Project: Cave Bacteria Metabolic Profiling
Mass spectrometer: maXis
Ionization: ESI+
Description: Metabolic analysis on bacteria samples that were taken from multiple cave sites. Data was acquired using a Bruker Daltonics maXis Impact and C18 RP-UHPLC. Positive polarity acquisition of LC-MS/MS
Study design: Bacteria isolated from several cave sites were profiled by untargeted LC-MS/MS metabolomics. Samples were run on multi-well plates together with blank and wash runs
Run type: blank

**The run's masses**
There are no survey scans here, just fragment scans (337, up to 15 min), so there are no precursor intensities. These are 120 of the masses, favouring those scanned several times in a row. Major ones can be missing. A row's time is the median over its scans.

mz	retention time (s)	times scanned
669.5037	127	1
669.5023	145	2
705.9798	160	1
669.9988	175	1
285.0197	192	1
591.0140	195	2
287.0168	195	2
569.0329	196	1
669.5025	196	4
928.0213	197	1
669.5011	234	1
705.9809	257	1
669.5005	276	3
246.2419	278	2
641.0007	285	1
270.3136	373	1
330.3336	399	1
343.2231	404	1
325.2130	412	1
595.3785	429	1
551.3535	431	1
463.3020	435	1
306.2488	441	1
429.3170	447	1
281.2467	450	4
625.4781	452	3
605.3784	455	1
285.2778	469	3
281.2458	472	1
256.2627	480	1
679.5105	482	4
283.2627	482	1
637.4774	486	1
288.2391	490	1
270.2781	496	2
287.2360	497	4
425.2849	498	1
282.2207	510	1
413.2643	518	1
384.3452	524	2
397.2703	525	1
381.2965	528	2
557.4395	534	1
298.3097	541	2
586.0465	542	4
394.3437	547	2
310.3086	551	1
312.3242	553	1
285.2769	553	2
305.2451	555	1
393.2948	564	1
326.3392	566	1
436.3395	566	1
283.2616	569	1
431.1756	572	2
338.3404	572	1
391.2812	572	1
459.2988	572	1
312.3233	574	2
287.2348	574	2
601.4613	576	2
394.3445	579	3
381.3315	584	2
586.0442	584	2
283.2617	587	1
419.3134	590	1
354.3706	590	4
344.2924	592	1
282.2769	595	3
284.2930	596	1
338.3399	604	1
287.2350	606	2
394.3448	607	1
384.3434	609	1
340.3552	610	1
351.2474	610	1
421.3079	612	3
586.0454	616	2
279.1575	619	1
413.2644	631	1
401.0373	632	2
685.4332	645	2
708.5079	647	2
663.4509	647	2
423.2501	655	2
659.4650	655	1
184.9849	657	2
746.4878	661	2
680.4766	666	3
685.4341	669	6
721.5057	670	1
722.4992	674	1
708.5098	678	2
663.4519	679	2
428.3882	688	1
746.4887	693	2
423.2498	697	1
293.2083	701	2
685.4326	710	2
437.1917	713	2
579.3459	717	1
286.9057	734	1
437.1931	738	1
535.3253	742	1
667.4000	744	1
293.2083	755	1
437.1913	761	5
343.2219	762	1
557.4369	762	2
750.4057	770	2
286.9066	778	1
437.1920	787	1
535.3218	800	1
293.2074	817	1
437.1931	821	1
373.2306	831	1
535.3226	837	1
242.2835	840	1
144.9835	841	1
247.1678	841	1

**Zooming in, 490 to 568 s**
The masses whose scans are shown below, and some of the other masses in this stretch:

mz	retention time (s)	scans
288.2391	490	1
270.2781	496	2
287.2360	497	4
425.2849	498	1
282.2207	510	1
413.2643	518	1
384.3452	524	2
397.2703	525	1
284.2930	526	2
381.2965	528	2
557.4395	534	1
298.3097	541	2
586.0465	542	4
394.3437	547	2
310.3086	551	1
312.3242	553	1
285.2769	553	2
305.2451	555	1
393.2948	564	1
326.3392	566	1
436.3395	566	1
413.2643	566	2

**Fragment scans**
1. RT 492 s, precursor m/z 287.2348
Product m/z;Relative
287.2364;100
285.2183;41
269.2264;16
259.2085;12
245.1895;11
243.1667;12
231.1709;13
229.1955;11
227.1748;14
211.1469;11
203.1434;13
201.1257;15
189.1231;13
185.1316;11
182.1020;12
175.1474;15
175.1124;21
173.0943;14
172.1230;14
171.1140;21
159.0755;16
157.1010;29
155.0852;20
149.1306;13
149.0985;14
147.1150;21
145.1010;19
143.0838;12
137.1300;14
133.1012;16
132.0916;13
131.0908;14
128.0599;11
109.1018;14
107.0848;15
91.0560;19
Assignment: Tentative composition C20H31O+. Confidence 0.68.
Peak assignments:
- m/z 287.2364 precursor
- m/z 269.2264 C20H29+ (loss of H2O)
- m/z 259.2085 C18H27O+ (loss of C2H4)
- m/z 245.1895 C17H25O+ (loss of C3H6)
- m/z 229.1955 C17H25+ (loss of C3H6O)
- m/z 203.1434 C14H19O+ (loss of C6H12)
- m/z 201.1257 C14H17O+ (loss of C6H14)
- m/z 185.1316 C14H17+
- m/z 175.1474 C13H19+
- m/z 175.1124 C12H15O+
- m/z 173.0943 C12H13O+
- m/z 157.1010 C12H13+
- m/z 155.0852 C12H11+
- m/z 145.1010 C11H13+
- m/z 143.0838 C11H11+
- m/z 133.1012 C10H13+
- m/z 109.1018 C8H13+
- m/z 107.0848 C8H11+
- m/z 91.0560 C7H7+

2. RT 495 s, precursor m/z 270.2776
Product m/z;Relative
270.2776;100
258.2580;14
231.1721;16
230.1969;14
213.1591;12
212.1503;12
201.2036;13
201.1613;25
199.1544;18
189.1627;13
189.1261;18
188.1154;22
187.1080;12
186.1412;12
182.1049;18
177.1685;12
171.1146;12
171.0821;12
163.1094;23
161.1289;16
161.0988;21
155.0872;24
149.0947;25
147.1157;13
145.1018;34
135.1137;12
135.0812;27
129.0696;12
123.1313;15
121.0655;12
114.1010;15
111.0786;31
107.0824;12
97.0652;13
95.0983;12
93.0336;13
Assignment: Tentative composition C17H36NO+. A better scan would help confirm this. Much of the strong signal is not assigned to this ion.

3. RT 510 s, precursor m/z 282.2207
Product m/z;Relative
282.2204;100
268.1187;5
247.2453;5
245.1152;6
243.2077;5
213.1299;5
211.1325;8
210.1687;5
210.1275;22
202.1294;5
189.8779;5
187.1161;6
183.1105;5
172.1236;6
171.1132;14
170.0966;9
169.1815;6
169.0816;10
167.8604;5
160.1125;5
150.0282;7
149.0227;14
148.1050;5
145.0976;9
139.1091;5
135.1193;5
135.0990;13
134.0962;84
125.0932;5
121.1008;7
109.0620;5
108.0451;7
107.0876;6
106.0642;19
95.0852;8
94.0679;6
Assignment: [M+H]+ of C20H27N; probably DBDPA, CC(C)(C)c1ccc(Nc2ccc(C(C)(C)C)cc2)cc1 or a near isomer. Confidence 0.75. Likely class: Benzene and substituted derivatives.
Peak assignments:
- m/z 282.2204 precursor
- m/z 210.1275 C15H16N+ (loss of C5H12)
- m/z 170.0966 C12H12N+
- m/z 160.1125 C11H14N+
- m/z 134.0962 C9H12N+
- m/z 121.1008 C9H13+
- m/z 106.0642 C7H8N+
- m/z 95.0852 C7H11+
Candidates for C20H27N [M+H]+, with the chance of each:
- 0.43 DBDPA, CC(C)(C)c1ccc(Nc2ccc(C(C)(C)C)cc2)cc1
- 0.20 N-phenyl-4-(2,4,4-trimethylpentan-2-yl)aniline, CC(C)(C)CC(C)(C)c1ccc(Nc2ccccc2)cc1
- 0.37 not listed

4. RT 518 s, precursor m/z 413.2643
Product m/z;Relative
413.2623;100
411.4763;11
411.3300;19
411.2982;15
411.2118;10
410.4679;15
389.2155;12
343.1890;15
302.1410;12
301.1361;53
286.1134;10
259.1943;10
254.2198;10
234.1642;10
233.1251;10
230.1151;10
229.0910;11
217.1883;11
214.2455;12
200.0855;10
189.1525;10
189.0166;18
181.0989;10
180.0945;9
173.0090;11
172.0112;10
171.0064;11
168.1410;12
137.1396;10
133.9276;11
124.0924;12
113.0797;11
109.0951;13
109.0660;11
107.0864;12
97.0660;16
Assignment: Tentative composition C24H38NaO4+. A better scan would help confirm this. Much of the strong signal is not assigned to this ion.

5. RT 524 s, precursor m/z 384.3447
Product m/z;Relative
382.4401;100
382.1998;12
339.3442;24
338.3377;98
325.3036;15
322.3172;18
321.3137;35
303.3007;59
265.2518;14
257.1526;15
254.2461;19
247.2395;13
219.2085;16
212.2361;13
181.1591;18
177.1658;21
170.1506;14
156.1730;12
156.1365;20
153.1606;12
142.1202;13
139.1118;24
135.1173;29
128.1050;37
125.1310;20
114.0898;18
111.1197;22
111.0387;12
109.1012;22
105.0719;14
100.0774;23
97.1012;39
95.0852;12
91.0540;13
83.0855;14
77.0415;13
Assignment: The ion is C23H46NO3+. A better scan would help confirm this.

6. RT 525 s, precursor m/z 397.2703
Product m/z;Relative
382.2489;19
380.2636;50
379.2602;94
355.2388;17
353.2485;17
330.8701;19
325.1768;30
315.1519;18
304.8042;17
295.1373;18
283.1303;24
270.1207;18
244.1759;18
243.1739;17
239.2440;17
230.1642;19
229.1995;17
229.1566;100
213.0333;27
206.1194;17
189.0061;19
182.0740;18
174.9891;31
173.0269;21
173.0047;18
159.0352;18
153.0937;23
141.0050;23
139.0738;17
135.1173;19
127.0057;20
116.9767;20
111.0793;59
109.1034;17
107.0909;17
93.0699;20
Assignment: Neutral losses: H2O to 379.2602. Formula candidates: C21H37N2O5+ 0.57. If right, neutral C21H36N2O5, [M+H]+. Assuming C21H37N2O5+: fragment formulas: 379.2602 C21H35N2O4+, 325.1768 C16H25N2O5+, 283.1303 C13H19N2O5+, 229.1566 C11H21N2O3+, 206.1194 C12H16NO2+, 139.0738 C8H11O2+, 135.1173 C10H15+, 111.0793 C7H11O+, 93.0699 C7H9+.

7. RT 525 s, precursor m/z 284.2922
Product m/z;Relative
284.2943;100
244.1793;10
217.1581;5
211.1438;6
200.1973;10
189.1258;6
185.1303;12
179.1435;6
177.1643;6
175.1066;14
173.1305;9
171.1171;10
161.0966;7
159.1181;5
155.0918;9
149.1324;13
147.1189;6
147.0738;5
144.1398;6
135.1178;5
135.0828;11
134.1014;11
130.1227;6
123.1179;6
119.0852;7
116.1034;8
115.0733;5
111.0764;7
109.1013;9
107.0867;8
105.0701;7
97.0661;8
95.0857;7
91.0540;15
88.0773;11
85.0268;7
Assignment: Tentative composition C18H38NO+. A better scan would help confirm this.

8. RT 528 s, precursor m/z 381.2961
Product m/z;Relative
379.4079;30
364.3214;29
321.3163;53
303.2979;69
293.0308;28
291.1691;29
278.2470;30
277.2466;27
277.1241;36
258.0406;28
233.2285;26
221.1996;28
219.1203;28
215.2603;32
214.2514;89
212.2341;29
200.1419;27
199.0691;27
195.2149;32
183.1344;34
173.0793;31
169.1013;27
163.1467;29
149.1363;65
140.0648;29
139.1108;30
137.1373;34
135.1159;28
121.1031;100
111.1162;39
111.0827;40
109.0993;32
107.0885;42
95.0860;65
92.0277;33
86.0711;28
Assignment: Low-mass fragments fit 121.1031 C9H13+, 111.1162 C8H15+.

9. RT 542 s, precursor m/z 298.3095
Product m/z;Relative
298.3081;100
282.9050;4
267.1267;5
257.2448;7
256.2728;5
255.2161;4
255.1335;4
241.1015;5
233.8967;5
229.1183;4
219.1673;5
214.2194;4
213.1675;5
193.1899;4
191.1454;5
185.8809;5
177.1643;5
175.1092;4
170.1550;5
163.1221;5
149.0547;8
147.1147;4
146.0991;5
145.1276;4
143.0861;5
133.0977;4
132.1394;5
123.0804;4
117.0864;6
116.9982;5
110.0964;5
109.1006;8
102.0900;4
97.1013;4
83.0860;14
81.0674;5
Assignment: Tentative composition C19H40NO+. A better scan would help confirm this.

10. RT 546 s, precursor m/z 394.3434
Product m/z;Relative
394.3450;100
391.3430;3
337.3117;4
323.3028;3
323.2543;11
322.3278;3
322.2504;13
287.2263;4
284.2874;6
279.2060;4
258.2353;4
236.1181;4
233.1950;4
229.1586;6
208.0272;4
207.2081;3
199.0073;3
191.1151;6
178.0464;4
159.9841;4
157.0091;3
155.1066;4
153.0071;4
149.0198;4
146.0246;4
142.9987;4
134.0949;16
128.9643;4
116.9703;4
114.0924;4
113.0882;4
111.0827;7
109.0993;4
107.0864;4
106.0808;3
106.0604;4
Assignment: Tentative composition C28H44N+. A better scan would help confirm this.

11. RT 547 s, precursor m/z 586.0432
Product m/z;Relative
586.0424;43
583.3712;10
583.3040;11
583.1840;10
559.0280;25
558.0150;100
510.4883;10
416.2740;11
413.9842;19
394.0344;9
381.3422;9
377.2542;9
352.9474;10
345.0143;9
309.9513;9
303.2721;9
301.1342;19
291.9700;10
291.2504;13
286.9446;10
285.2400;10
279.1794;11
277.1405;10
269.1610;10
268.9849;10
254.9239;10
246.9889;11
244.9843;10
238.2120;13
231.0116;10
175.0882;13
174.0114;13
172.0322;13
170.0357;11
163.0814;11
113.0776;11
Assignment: Neutral losses: HCN to 559.0280, C2H4 to 558.0150.

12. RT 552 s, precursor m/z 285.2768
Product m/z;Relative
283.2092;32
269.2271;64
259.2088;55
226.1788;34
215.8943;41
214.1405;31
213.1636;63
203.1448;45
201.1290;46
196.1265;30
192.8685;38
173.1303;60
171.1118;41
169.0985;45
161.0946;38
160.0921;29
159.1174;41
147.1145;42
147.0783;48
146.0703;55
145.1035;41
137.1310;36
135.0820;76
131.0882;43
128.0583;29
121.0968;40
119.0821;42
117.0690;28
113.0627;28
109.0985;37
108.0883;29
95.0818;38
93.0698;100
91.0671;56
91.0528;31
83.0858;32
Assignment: Tentative composition C18H37O2+. A better scan would help confirm this. Much of the strong signal is not assigned to this ion.

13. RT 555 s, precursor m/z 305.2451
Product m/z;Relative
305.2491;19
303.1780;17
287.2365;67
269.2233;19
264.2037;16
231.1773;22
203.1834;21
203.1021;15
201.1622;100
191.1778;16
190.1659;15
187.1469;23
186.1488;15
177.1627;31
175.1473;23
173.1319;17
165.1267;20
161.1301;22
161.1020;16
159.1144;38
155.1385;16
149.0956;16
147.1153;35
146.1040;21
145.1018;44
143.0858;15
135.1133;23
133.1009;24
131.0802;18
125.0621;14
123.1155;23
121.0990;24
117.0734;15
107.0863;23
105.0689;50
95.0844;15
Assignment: Tentative composition C20H33O2+. Confidence 0.90.
Peak assignments:
- m/z 305.2491 precursor
- m/z 287.2365 C20H31O+ (loss of H2O)
- m/z 231.1773 C16H23O+ (loss of C4H10O)
- m/z 201.1622 C15H21+
- m/z 191.1778 C14H23+
- m/z 187.1469 C14H19+
- m/z 177.1627 C13H21+
- m/z 175.1473 C13H19+
- m/z 173.1319 C13H17+
- m/z 165.1267 C11H17O+
- m/z 149.0956 C10H13O+
- m/z 147.1153 C11H15+
- m/z 145.1018 C11H13+
- m/z 143.0858 C11H11+
- m/z 133.1009 C10H13+
- m/z 123.1155 C9H15+
- m/z 107.0863 C8H11+
- m/z 105.0689 C8H9+
- m/z 95.0844 C7H11+

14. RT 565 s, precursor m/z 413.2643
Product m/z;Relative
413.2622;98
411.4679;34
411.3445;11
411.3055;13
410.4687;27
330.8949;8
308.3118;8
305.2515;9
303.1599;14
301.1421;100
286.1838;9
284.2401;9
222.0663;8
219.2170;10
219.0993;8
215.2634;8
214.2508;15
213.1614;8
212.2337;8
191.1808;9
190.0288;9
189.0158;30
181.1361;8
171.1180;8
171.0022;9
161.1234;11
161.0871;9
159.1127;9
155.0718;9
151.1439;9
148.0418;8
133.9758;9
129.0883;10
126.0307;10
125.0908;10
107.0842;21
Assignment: The ion is C24H38NaO4+. A better scan would help confirm this.

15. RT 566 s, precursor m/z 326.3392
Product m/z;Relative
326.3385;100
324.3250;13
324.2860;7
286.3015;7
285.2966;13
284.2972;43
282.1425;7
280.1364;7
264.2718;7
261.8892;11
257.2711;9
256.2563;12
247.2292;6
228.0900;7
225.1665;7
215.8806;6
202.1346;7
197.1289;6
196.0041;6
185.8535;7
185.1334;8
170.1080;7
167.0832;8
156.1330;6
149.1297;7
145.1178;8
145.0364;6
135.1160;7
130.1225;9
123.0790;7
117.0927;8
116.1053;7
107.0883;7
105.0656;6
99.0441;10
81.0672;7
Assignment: Tentative composition C21H44NO+. A better scan would help confirm this.

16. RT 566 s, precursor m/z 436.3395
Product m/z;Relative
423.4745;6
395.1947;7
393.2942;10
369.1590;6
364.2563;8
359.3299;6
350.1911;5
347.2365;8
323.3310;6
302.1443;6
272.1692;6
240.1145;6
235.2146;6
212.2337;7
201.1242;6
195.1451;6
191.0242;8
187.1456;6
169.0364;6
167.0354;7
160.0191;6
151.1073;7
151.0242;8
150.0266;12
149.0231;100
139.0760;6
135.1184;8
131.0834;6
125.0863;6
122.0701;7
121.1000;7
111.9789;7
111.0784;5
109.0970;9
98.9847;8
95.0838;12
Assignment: Tentative composition C26H46NO4+. A better scan would help confirm this. Confidence 0.83.
Peak assignments:
- m/z 359.3299 C25H43O+ (loss of CH3NO3)
- m/z 323.3310 C22H43O+
- m/z 167.0354 C8H7O4+
- m/z 149.0231 C8H5O3+
- m/z 139.0760 C8H11O2+
- m/z 135.1184 C10H15+
- m/z 121.1000 C9H13+
- m/z 95.0838 C7H11+
Candidates for C26H42O4 [M+NH4]+, with the chance of each:
- 0.17 Diisononyl phthalate, CC(C)CCCCCCOC(=O)c1ccccc1C(=O)OCCCCCCC(C)C
- 0.06 Dinonyl phthalate, CCCCCCCCCOC(=O)c1ccccc1C(=O)OCCCCCCCCC
- 0.05 Octyl decyl phthalate, CCCCCCCCCCOC(=O)c1ccccc1C(=O)OCCCCCCCC
- 0.72 not listed

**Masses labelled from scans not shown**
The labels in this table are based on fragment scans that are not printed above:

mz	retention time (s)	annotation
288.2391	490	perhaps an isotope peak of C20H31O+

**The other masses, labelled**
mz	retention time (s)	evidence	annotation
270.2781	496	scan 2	tentatively C17H36NO+ (the spectrum may be mixed)
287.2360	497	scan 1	tentatively C20H31O+
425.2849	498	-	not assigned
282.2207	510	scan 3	likely DBDPA or an isomer, C20H27N [M+H]+, usually a lab contaminant
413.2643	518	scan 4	tentatively C24H38NaO4+ (the spectrum may be mixed)
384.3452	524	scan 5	probably C23H46NO3+
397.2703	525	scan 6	not assigned
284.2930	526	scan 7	tentatively C18H38NO+
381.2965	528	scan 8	not assigned
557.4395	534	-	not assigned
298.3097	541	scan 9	tentatively C19H40NO+
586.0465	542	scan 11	not assigned
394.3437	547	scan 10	tentatively C28H44N+
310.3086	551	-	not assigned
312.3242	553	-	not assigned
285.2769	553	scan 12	tentatively C18H37O2+ (the spectrum may be mixed)
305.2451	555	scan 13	tentatively C20H33O2+
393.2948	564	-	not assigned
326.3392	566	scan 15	tentatively C21H44NO+
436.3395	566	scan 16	tentatively C26H46NO4+
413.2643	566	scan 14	probably C24H38NaO4+